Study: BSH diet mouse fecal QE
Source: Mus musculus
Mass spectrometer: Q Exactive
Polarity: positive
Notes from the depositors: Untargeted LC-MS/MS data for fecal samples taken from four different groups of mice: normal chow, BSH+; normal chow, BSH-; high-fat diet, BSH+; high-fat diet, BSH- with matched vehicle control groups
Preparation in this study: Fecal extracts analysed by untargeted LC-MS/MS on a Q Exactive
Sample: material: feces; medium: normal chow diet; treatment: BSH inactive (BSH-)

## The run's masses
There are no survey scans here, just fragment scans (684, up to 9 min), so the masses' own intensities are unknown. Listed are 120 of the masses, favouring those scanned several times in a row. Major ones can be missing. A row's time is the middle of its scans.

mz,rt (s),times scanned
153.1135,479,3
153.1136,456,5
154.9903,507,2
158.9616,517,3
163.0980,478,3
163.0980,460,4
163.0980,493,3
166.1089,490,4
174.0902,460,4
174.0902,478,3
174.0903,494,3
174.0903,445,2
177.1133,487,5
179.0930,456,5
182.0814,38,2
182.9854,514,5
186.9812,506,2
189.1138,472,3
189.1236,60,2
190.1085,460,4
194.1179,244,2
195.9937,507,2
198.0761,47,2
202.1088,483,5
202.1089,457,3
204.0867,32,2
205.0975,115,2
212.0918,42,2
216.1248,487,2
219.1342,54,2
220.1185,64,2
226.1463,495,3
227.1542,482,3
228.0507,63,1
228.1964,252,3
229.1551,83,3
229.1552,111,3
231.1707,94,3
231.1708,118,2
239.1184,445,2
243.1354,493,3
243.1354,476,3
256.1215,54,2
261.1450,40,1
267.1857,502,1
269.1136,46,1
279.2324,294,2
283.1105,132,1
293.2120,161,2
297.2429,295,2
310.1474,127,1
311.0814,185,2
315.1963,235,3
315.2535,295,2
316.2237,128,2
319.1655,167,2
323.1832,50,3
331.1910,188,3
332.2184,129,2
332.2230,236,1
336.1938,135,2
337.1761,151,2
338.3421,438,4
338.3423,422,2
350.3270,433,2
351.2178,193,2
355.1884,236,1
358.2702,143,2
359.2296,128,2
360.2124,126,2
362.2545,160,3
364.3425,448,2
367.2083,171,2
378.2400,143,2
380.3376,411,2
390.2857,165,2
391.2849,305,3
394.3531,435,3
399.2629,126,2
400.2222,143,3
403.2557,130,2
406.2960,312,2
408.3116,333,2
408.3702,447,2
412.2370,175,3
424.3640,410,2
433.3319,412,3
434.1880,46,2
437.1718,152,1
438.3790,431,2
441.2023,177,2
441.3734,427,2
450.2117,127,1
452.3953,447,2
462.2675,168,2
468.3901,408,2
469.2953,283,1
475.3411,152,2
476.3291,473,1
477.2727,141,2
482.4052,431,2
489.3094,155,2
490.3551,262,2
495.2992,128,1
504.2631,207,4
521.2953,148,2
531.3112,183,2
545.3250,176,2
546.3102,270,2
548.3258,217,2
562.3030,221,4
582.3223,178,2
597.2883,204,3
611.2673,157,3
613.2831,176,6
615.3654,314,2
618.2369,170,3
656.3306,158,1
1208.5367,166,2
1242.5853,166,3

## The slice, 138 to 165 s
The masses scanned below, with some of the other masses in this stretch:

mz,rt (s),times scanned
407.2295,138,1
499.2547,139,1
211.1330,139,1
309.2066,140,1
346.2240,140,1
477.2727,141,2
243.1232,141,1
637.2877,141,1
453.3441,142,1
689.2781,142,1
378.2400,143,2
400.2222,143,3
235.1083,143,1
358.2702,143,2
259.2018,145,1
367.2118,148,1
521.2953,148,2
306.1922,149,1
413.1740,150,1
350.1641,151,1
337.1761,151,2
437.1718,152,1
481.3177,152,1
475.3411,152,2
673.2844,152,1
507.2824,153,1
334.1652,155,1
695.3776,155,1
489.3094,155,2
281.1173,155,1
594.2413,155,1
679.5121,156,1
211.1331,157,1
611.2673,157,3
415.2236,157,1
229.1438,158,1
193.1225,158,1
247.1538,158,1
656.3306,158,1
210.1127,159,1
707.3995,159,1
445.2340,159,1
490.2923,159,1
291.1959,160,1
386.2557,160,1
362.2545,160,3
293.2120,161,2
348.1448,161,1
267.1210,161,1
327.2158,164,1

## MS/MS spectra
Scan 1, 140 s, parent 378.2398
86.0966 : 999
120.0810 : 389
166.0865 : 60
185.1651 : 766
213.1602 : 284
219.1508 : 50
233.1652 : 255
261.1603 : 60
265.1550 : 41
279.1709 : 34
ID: [M+H]+ of C20H31N3O4; a weak lead is Ile-Val-Phe, CCC(C)C(N)C(=O)NC(C(=O)NC(Cc1ccccc1)C(=O)O)C(C)C or something close to it. Class: Polypeptides.
Annotated peaks: 86.0966 = C5H12N+; 120.0810 = C8H10N+; 166.0865 = C9H12NO2+; 185.1651 = C10H21N2O+; 213.1602 = C11H21N2O2+; 233.1652 = C14H21N2O+; 261.1603 = C15H21N2O2+; 265.1550 = C14H21N2O3+
Chance of each structure for C20H31N3O4 [M+H]+: Ile-Val-Phe, CCC(C)C(N)C(=O)NC(C(=O)NC(Cc1ccccc1)C(=O)O)C(C)C: 0.13; Leu-Val-Phe, CC(C)CC(N)C(=O)NC(C(=O)NC(Cc1ccccc1)C(=O)O)C(C)C: 0.10; Val-Leu-Phe, CC(C)CC(NC(=O)C(N)C(C)C)C(=O)NC(Cc1ccccc1)C(=O)O: 0.07; Val-Ile-Phe, CCC(C)C(NC(=O)C(N)C(C)C)C(=O)NC(Cc1ccccc1)C(=O)O: 0.06; something else: 0.64

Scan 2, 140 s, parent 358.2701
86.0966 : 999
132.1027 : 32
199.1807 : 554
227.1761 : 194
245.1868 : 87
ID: C18H36N3O4+; most likely C18H35N3O4 as [M+H]+. No structure assigned.
Annotated peaks: 86.0966 = C5H12N+; 199.1807 = C11H23N2O+; 227.1761 = C12H23N2O2+; 245.1868 = C12H25N2O3+
Chance of each structure for C18H35N3O4 [M+H]+: Leu-leu-leu, CC(C)CC(N)C(=O)NC(CC(C)C)C(=O)NC(CC(C)C)C(=O)O: 0.15; Ile-Ile-Ile, CCC(C)C(N)C(=O)NC(C(=O)NC(C(=O)O)C(C)CC)C(C)CC: 0.04; something else: 0.81

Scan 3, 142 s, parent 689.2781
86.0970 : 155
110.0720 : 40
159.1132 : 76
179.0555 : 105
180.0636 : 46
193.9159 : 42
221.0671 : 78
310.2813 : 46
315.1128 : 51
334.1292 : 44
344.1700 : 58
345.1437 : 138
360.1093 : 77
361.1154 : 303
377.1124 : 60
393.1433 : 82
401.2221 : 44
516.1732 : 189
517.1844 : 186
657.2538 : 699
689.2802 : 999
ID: Fragments with one fitting formula: 159.1132 C7H15N2O2+, 86.0970 C5H12N+. Possible markers: 86.0970 (leucine or isoleucine immonium). No confident formula. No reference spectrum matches.

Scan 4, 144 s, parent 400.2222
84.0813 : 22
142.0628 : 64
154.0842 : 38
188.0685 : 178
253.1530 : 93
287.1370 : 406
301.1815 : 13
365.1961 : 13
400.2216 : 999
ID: Elutes with scan 1, and the two masses fit one molecule, C20H31N3O4, as [M+H]+ there and [M+Na]+ here. The ion is then C20H31N3NaO4+.
Annotated peaks: 84.0813 = C5H10N+; 142.0628 = C8H9NNa+; 154.0842 = C6H13NNaO2+; 188.0685 = C9H11NNaO2+; 253.1530 = C11H22N2NaO3+; 287.1370 = C14H20N2NaO3+; 400.2216 = C20H31N3NaO4+ precursor

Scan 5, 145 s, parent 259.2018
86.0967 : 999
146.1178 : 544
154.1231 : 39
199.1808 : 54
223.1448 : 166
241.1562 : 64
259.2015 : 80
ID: [M+H]+ of C13H26N2O3; a weak lead is Leu-leu-ome, COC(=O)C(CC(C)C)NC(=O)C(N)CC(C)C or something close to it. Class: Carboxylic acids and derivatives.
Annotated peaks: 86.0967 = C5H12N+; 146.1178 = C7H16NO2+; 199.1808 = C11H23N2O+; 259.2015 = C13H27N2O3+ precursor

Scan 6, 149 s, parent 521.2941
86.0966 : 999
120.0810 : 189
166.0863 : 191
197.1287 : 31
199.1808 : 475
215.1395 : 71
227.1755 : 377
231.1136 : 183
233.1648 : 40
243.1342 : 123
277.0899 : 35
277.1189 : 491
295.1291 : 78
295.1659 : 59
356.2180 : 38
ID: Fragments with one fitting formula: 120.0810 C8H10N+, 86.0966 C5H12N+. Possible markers: 120.0810 (phenylalanine immonium), 86.0966 (leucine or isoleucine immonium). No confident formula. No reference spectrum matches.

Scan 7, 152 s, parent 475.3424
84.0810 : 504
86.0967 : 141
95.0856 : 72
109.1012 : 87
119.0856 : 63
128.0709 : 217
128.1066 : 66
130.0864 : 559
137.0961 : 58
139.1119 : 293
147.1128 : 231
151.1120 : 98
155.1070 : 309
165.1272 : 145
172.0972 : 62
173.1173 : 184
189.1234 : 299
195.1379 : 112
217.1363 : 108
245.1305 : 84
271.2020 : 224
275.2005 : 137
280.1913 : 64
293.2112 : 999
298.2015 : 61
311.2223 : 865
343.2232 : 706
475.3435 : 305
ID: Fragments with one fitting formula: 173.1173 C9H17O3+, 172.0972 C8H14NO3+, 165.1272 C11H17O+, 155.1070 C9H15O2+, 151.1120 C10H15O+, 147.1128 C6H15N2O2+, 139.1119 C9H15O+, 137.0961 C9H13O+, 130.0864 C6H12NO2+, 128.0709 C6H10NO2+, 119.0856 C9H11+, 109.1012 C8H13+, 95.0856 C7H11+, 86.0967 C5H12N+, 84.0810 C5H10N+. Possible markers: 84.0810 (lysine or pipecolate immonium). No confident formula. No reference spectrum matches.

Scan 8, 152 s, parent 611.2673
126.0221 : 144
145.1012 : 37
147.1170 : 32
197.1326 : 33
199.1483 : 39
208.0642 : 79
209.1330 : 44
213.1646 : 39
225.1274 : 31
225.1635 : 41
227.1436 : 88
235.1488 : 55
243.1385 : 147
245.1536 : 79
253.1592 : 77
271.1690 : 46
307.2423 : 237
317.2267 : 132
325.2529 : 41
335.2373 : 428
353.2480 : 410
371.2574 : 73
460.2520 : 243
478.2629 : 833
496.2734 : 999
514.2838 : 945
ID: C26H47N2O10S2+; most likely C26H43NO10S2 as [M+NH4]+. No structure assigned.
Annotated peaks: 126.0221 = C2H8NO3S+; 208.0642 = C7H14NO4S+; 225.1635 = C17H21+; 227.1436 = C16H19O+; 243.1385 = C16H19O2+; 245.1536 = C16H21O2+; 271.1690 = C18H23O2+; 325.2529 = C23H33O+; 514.2838 = C26H44NO7S+
Chance of each structure for C26H43NO10S2 [M+NH4]+: CC(CCC(=O)NCCS(=O)(=O)O)C1CCC2C3C(O)CC4CC(OS(=O)(=O)O)CCC4(C)C3CC(=O)C12C (in silico): 0.16; CC(CCC(=O)NCCS(=O)(=O)O)C1CCC2C3C(OS(=O)(=O)O)CC4CC(O)CCC4(C)C3CC(=O)C12C (in silico): 0.03; something else: 0.81

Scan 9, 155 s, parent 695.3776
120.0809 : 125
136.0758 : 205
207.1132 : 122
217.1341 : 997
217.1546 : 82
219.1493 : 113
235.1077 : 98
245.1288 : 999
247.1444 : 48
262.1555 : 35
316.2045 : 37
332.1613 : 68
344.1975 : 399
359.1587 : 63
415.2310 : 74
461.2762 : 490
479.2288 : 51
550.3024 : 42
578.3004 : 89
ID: C36H51N6O8+; most likely C36H50N6O8 as [M+H]+. No structure assigned. Class: Polypeptides.
Annotated peaks: 120.0809 = C8H10N+; 136.0758 = C8H10NO+; 207.1132 = C11H15N2O2+; 217.1341 = C13H17N2O+; 217.1546 = C10H21N2O3+; 219.1493 = C13H19N2O+; 235.1077 = C12H15N2O3+; 245.1288 = C14H17N2O2+; 247.1444 = C14H19N2O2+; 332.1613 = C17H22N3O4+; 344.1975 = C19H26N3O3+; 415.2310 = C17H31N6O6+; 461.2762 = C24H37N4O5+; 479.2288 = C26H31N4O5+; 550.3024 = C30H40N5O5+
Chance of each structure for C36H50N6O8 [M+H]+: CC(NC(=O)C(N)Cc1ccc(O)cc1)C(=O)N1CCCC1C(=O)NC(Cc1ccccc1)C(=O)NC(C(=O)NC(C(=O)O)C(C)C)C(C)C (in silico): 0.22; something else: 0.78

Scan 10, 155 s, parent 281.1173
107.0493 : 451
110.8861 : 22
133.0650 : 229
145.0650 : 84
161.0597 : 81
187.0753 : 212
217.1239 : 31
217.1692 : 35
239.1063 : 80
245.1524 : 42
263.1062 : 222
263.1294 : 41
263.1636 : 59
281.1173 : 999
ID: The ion is C18H17O3+.
Annotated peaks: 107.0493 = C7H7O+; 133.0650 = C9H9O+; 145.0650 = C10H9O+; 161.0597 = C10H9O2+; 187.0753 = C12H11O2+; 239.1063 = C16H15O2+; 263.1062 = C18H15O2+; 281.1173 = C18H17O3+ precursor

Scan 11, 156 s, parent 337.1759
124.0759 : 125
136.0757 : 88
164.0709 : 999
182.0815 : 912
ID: Best ion formula, uncertain: C17H25N2O5+. Another ion of the same compound would help confirm this.
Annotated peaks: 124.0759 = C7H10NO+; 136.0757 = C8H10NO+; 164.0709 = C9H10NO2+; 182.0815 = C9H12NO3+

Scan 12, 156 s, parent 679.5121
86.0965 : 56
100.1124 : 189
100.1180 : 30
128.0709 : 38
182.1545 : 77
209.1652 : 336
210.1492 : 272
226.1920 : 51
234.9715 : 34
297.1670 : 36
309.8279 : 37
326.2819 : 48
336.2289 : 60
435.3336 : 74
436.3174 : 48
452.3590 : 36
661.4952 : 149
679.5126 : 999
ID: [M+H]+ of C36H66N6O6; a weak lead is O=C1CCCCC(=O)NCCCCCCNC(=O)CCCCC(=O)NCCCCCCNC(=O)CCCCC(=O)NCCCCCCN1 or something close to it. Class: Lactams.
Annotated peaks: 86.0965 = C5H12N+; 100.1124 = C6H14N+; 128.0709 = C6H10NO2+; 182.1545 = C11H20NO+; 209.1652 = C12H21N2O+; 210.1492 = C12H20NO2+; 226.1920 = C12H24N3O+; 297.1670 = C12H21N6O3+; 336.2289 = C18H30N3O3+; 435.3336 = C24H43N4O3+; 436.3174 = C24H42N3O4+; 452.3590 = C24H46N5O3+; 679.5126 = C36H67N6O6+ precursor
Chance of each structure for C36H66N6O6 [M+H]+: O=C1CCCCC(=O)NCCCCCCNC(=O)CCCCC(=O)NCCCCCCNC(=O)CCCCC(=O)NCCCCCCN1: 0.35; something else: 0.65

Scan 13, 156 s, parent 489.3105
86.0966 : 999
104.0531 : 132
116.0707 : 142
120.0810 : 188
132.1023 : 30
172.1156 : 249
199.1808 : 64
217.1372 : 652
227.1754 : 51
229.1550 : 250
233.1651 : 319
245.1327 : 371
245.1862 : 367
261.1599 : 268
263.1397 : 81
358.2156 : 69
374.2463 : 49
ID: Fragments with one fitting formula: 120.0810 C8H10N+, 116.0707 C5H10NO2+, 86.0966 C5H12N+. Possible markers: 120.0810 (phenylalanine immonium), 86.0966 (leucine or isoleucine immonium). No confident formula. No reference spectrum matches.

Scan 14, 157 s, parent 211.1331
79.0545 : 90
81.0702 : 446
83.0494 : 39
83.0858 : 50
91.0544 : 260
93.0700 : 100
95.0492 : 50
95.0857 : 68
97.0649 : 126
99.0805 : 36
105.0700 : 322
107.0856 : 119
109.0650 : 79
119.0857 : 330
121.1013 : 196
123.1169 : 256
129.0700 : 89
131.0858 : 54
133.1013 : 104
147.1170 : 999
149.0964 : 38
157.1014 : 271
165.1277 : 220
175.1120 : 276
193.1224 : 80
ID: The ion is C12H19O3+. May be an in-source fragment.
Annotated peaks: 79.0545 = C6H7+; 81.0702 = C6H9+; 83.0858 = C6H11+; 91.0544 = C7H7+; 93.0700 = C7H9+; 95.0492 = C6H7O+; 95.0857 = C7H11+; 97.0649 = C6H9O+; 105.0700 = C8H9+; 107.0856 = C8H11+; 109.0650 = C7H9O+; 119.0857 = C9H11+; 121.1013 = C9H13+; 123.1169 = C9H15+; 129.0700 = C10H9+; 131.0858 = C10H11+; 133.1013 = C10H13+; 147.1170 = C11H15+; 157.1014 = C12H13+; 165.1277 = C11H17O+; 175.1120 = C12H15O+; 193.1224 = C12H17O2+

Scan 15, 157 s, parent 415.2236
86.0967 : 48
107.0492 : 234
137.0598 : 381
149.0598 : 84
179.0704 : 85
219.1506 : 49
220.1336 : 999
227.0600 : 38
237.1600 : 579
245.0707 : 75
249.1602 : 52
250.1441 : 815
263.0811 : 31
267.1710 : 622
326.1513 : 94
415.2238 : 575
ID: C23H31N2O5+; most likely C23H30N2O5 as [M+H]+. No structure assigned. Class: Phenols.
Annotated peaks: 86.0967 = C5H12N+; 107.0492 = C7H7O+; 137.0598 = C8H9O2+; 149.0598 = C9H9O2+; 179.0704 = C10H11O3+; 220.1336 = C13H18NO2+; 237.1600 = C13H21N2O2+; 249.1602 = C14H21N2O2+; 250.1441 = C14H20NO3+; 267.1710 = C14H23N2O3+; 415.2238 = C23H31N2O5+ precursor
Chance of each structure for C23H30N2O5 [M+H]+: COc1cc(CCC(=O)NCCCCNC(=O)CCc2ccc(O)cc2)ccc1O (in silico): 0.20; something else: 0.80

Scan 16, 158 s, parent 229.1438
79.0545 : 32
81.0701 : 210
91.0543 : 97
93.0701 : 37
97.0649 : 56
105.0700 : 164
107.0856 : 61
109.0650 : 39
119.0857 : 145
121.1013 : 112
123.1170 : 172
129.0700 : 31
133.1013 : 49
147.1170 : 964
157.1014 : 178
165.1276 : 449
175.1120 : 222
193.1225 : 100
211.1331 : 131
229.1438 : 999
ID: C12H20O4, [M+H]+: FA 12:2;O2 or an isomer (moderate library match). Compound class: fatty acid.
Annotated peaks: 79.0545 = C6H7+; 81.0701 = C6H9+; 91.0543 = C7H7+; 93.0701 = C7H9+; 97.0649 = C6H9O+; 105.0700 = C8H9+; 107.0856 = C8H11+; 109.0650 = C7H9O+; 119.0857 = C9H11+; 121.1013 = C9H13+; 123.1170 = C9H15+; 129.0700 = C10H9+; 133.1013 = C10H13+; 147.1170 = C11H15+; 157.1014 = C12H13+; 165.1276 = C11H17O+; 175.1120 = C12H15O+; 193.1225 = C12H17O2+; 229.1438 = C12H21O4+ precursor

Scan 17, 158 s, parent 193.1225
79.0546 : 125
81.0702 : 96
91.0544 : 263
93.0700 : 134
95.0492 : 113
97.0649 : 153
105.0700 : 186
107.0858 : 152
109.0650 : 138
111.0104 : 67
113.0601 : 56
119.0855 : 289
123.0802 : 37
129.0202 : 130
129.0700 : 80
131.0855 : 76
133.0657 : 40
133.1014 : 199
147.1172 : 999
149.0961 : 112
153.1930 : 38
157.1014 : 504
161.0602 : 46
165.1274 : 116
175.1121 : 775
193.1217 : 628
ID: Elutes with scan 16, and together they fit one molecule, C12H20O4, as [M+H]+ there and [M+H-2H2O]+ here. That would make the ion C12H17O2+.
Annotated peaks: 79.0546 = C6H7+; 81.0702 = C6H9+; 91.0544 = C7H7+; 93.0700 = C7H9+; 95.0492 = C6H7O+; 97.0649 = C6H9O+; 105.0700 = C8H9+; 107.0858 = C8H11+; 109.0650 = C7H9O+; 113.0601 = C6H9O2+; 119.0855 = C9H11+; 129.0700 = C10H9+; 131.0855 = C10H11+; 133.1014 = C10H13+; 147.1172 = C11H15+; 149.0961 = C10H13O+; 157.1014 = C12H13+; 165.1274 = C11H17O+; 175.1121 = C12H15O+; 193.1217 = C12H17O2+ precursor

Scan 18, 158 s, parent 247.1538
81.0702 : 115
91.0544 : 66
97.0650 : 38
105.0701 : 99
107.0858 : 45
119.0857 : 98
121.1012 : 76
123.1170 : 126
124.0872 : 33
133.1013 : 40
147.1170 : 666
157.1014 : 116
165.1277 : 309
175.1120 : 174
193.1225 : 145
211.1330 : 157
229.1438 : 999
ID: C12H23O5+; most likely C12H22O5 as [M+H]+. No structure assigned.
Annotated peaks: 81.0702 = C6H9+; 91.0544 = C7H7+; 105.0701 = C8H9+; 107.0858 = C8H11+; 119.0857 = C9H11+; 121.1012 = C9H13+; 123.1170 = C9H15+; 147.1170 = C11H15+; 157.1014 = C12H13+; 165.1277 = C11H17O+; 175.1120 = C12H15O+; 193.1225 = C12H17O2+; 211.1330 = C12H19O3+; 229.1438 = C12H21O4+
Chance of each structure for C12H22O5 [M+H]+: 3-hydroxydodecanedioic acid, O=C(O)CCCCCCCCC(O)CC(=O)O: 0.43; 6-hydroxydodecanedioic acid, O=C(O)CCCCCC(O)CCCCC(=O)O: 0.08; 5-hydroxydodecanedioic acid, O=C(O)CCCCCCC(O)CCCC(=O)O: 0.05; something else: 0.44

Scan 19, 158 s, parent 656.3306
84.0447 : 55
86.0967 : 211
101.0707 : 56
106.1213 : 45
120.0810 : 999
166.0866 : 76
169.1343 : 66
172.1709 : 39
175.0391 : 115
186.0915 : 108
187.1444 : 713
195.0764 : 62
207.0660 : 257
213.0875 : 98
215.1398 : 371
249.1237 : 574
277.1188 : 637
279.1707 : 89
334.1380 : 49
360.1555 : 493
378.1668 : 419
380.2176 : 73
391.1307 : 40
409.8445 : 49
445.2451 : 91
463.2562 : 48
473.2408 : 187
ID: C33H46N5O9+; most likely C33H45N5O9 as [M+H]+. No structure assigned. Class: Carboxylic acids and derivatives.
Annotated peaks: 84.0447 = C4H6NO+; 86.0967 = C5H12N+; 101.0707 = C4H9N2O+; 120.0810 = C8H10N+; 166.0866 = C9H12NO2+; 169.1343 = C9H17N2O+; 175.0391 = C10H7O3+; 186.0915 = C12H12NO+; 187.1444 = C9H19N2O2+; 195.0764 = C9H11N2O3+; 213.0875 = C9H13N2O4+; 215.1398 = C10H19N2O3+; 249.1237 = C13H17N2O3+; 277.1188 = C14H17N2O4+; 279.1707 = C15H23N2O3+; 360.1555 = C18H22N3O5+; 378.1668 = C18H24N3O6+; 380.2176 = C19H30N3O5+; 391.1307 = C22H19N2O5+; 463.2562 = C23H35N4O6+; 473.2408 = C24H33N4O6+
Chance of each structure for C33H45N5O9 [M+H]+: CCC(C)C(NC(=O)C(NC(=O)C(CCC(=O)O)NC(=O)C(N)Cc1ccccc1)C(C)O)C(=O)NC(Cc1ccccc1)C(=O)O (in silico): 0.07; CC(C)CC(NC(=O)C(NC(=O)C(CCC(=O)O)NC(=O)C(N)Cc1ccccc1)C(C)O)C(=O)NC(Cc1ccccc1)C(=O)O (in silico): 0.06; something else: 0.87

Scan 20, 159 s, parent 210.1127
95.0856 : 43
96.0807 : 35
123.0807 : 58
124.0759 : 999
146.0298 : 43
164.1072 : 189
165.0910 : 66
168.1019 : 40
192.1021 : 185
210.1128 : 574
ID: C11H16NO3+; most likely C11H15NO3 as [M+H]+. No structure assigned.
Annotated peaks: 95.0856 = C7H11+; 123.0807 = C8H11O+; 124.0759 = C7H10NO+; 164.1072 = C10H14NO+; 165.0910 = C10H13O2+; 168.1019 = C9H14NO2+; 192.1021 = C11H14NO2+; 210.1128 = C11H16NO3+ precursor

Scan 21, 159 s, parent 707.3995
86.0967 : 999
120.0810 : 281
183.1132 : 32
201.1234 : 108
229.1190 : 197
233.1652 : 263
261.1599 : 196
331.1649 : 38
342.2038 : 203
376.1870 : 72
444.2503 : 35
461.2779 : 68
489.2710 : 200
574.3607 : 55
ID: C34H55N6O10+; most likely C34H54N6O10 as [M+H]+. No structure assigned. Class: Carboxylic acids and derivatives.
Annotated peaks: 86.0967 = C5H12N+; 120.0810 = C8H10N+; 201.1234 = C9H17N2O3+; 229.1190 = C10H17N2O4+; 233.1652 = C14H21N2O+; 261.1599 = C15H21N2O2+; 342.2038 = C16H28N3O5+; 376.1870 = C19H26N3O5+

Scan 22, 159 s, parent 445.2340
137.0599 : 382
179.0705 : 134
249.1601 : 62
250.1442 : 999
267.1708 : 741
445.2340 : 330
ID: The ion is C24H33N2O6+. Class: Phenols.
Annotated peaks: 137.0599 = C8H9O2+; 179.0705 = C10H11O3+; 249.1601 = C14H21N2O2+; 250.1442 = C14H20NO3+; 267.1708 = C14H23N2O3+; 445.2340 = C24H33N2O6+ precursor

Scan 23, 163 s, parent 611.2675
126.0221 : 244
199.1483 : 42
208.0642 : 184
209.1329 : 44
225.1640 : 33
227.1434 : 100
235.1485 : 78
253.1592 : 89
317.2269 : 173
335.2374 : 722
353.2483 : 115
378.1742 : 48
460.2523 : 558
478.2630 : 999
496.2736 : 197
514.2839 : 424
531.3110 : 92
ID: C26H47N2O10S2+; most likely C26H43NO10S2 as [M+NH4]+. No structure assigned.
Annotated peaks: 126.0221 = C2H8NO3S+; 199.1483 = C15H19+; 208.0642 = C7H14NO4S+; 227.1434 = C16H19O+; 514.2839 = C26H44NO7S+; 531.3110 = C26H47N2O7S+
Chance of each structure for C26H43NO10S2 [M+NH4]+: CC(CCC(=O)NCCS(=O)(=O)O)C1CCC2C3C(=O)CC4CC(OS(=O)(=O)O)CCC4(C)C3CC(O)C12C (in silico): 0.06; CC(CCC(=O)NCCS(=O)(=O)O)C1CCC2C3C(OS(=O)(=O)O)CC4CC(=O)CCC4(C)C3CC(O)C12C (in silico): 0.04; something else: 0.90

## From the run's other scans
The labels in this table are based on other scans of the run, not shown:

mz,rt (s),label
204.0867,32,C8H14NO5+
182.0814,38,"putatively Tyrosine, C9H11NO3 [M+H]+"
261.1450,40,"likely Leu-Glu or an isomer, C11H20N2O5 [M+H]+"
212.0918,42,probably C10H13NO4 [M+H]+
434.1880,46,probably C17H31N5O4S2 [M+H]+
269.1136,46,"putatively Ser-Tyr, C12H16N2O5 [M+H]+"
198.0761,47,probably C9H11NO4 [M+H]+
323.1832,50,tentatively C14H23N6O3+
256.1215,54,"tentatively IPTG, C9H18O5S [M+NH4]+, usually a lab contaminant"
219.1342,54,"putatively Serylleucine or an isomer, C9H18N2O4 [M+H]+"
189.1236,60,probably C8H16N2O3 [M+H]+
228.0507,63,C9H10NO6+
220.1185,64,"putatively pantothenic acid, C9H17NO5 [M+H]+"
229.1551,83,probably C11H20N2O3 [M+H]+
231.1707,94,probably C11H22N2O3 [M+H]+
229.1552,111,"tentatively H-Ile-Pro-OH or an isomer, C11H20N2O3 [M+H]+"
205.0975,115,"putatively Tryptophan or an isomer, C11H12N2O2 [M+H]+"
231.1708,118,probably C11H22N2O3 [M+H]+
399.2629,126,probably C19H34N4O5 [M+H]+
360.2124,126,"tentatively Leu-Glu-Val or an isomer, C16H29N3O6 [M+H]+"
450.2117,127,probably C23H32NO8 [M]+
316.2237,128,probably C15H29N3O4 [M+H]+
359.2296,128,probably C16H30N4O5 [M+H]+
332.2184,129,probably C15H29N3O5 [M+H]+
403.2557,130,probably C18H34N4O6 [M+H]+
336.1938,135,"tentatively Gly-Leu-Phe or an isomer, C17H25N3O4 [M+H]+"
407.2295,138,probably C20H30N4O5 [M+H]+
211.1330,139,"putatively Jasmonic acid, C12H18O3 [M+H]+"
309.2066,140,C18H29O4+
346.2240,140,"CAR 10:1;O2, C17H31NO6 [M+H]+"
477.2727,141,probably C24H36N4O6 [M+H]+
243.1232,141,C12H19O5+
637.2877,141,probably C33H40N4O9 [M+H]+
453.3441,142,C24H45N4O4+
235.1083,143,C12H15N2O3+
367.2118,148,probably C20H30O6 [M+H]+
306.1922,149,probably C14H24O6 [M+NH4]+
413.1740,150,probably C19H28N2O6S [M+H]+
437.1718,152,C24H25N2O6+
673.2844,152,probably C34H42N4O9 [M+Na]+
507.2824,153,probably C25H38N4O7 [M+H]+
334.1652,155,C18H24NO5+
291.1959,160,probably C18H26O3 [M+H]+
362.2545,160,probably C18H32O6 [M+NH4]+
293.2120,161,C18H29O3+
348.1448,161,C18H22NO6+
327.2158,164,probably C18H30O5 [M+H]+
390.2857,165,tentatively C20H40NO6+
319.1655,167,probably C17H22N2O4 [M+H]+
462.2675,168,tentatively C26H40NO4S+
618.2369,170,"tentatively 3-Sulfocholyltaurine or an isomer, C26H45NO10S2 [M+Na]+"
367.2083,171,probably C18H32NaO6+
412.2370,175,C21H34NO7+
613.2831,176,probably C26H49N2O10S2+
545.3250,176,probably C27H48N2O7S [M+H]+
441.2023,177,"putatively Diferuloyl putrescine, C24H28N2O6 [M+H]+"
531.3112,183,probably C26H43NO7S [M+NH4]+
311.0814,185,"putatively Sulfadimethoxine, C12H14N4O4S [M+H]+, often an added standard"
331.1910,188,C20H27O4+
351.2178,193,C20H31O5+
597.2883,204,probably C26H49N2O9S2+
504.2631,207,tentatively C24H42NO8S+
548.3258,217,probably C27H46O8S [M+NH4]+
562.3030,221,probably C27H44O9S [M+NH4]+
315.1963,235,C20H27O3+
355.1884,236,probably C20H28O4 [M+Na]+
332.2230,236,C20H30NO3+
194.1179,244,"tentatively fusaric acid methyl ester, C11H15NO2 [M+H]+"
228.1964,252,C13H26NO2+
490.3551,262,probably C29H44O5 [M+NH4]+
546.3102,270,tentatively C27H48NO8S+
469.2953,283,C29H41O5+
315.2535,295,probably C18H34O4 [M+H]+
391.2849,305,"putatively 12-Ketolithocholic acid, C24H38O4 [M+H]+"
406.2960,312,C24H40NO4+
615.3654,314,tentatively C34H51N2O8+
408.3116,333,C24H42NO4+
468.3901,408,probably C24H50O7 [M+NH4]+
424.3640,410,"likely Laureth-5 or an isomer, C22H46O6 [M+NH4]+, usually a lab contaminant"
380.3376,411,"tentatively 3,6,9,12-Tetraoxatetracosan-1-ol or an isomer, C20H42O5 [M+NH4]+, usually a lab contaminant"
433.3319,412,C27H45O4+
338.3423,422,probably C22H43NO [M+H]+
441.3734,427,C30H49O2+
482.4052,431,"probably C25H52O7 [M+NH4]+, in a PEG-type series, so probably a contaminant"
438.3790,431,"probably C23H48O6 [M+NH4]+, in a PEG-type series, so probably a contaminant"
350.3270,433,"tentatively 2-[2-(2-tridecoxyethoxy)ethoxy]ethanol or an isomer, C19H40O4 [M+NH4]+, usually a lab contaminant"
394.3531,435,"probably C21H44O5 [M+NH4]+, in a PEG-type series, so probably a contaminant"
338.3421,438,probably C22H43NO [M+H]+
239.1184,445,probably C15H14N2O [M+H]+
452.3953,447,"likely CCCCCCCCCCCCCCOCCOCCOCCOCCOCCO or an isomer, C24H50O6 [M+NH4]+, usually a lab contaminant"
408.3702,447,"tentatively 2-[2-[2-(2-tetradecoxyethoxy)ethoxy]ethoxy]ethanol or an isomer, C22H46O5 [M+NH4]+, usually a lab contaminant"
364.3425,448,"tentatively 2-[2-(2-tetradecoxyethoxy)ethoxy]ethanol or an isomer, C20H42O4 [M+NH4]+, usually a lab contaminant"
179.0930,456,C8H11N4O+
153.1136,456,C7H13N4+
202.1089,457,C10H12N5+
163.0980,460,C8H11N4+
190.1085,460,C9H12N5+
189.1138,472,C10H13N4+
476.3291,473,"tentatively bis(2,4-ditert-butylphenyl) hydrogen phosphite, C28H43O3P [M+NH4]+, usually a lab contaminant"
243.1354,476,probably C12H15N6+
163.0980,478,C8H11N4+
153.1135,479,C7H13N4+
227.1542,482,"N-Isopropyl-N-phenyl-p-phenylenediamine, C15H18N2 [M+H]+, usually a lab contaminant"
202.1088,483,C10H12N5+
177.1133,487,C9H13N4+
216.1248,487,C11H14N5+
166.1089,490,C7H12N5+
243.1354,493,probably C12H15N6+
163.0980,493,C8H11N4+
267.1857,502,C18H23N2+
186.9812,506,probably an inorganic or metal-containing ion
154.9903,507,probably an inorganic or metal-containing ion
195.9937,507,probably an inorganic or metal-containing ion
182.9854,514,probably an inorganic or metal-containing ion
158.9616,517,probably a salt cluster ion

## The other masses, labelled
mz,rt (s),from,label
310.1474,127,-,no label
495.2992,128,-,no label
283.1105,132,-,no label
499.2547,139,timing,probably [M+Na]+ of the molecule that gives 477.2727 (C24H36N4O6)
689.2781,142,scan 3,no label
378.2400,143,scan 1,"tentatively Ile-Val-Phe or an isomer, C20H31N3O4 [M+H]+"
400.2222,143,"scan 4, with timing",probably [M+Na]+ of the molecule that gives 378.2400 (tentatively Ile-Val-Phe or an isomer)
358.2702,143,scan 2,probably C18H35N3O4 [M+H]+
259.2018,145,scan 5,"tentatively Leu-leu-ome or an isomer, C13H26N2O3 [M+H]+"
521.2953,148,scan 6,no label
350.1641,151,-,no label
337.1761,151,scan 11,tentatively C17H25N2O5+
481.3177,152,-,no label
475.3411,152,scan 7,no label
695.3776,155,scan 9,probably C36H50N6O8 [M+H]+
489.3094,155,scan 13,no label
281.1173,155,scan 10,C18H17O3+
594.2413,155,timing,probably [M+H]+ of the molecule that gives 611.2673 (C26H43NO10S2)
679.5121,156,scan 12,"tentatively O=C1CCCCC(=O)NCCCCCCNC(=O)CCCCC(=O)NCCCCCCNC(=O)CCCCC(=O)NCCCCCCN1 or an isomer, C36H66N6O6 [M+H]+, usually a lab contaminant"
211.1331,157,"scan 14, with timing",probably [M+H-H2O]+ of the molecule that gives 229.1438 (tentatively FA 12:2;O2 or an isomer)
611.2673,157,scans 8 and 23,probably C26H43NO10S2 [M+NH4]+
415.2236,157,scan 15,probably C23H30N2O5 [M+H]+
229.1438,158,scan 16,"tentatively FA 12:2;O2 or an isomer, C12H20O4 [M+H]+"
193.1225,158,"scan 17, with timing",probably [M+H-2H2O]+ of the molecule that gives 229.1438 (tentatively FA 12:2;O2 or an isomer)
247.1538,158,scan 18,probably C12H22O5 [M+H]+
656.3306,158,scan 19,probably C33H45N5O9 [M+H]+
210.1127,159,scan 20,probably C11H15NO3 [M+H]+
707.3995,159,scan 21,probably C34H54N6O10 [M+H]+
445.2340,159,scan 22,C24H33N2O6+
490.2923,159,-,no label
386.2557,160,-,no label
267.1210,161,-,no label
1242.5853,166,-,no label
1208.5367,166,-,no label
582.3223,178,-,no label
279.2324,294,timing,probably [M+H-2H2O]+ of the molecule that gives 315.2535 (C18H34O4)
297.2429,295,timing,probably [M+H-H2O]+ of the molecule that gives 315.2535 (C18H34O4)
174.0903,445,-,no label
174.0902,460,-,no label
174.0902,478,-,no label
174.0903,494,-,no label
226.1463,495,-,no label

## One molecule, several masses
- At 141 s, 2 masses probably come from one molecule, C24H36N4O6: 477.2727 [M+H]+ and 499.2547 [M+Na]+.
- At 143 s, 2 masses probably come from one molecule, tentatively Ile-Val-Phe or an isomer (C20H31N3O4): 378.2400 [M+H]+ and 400.2222 [M+Na]+.
- At 157 s, 2 masses probably come from one molecule, C26H43NO10S2: 611.2673 [M+NH4]+ and 594.2413 [M+H]+.
- At 158 s, 3 masses probably come from one molecule, tentatively FA 12:2;O2 or an isomer (C12H20O4): 229.1438 [M+H]+, 211.1331 [M+H-H2O]+ and 193.1225 [M+H-2H2O]+.
- At 295 s, 3 masses probably come from one molecule, C18H34O4: 315.2535 [M+H]+, 297.2429 [M+H-H2O]+ and 279.2324 [M+H-2H2O]+.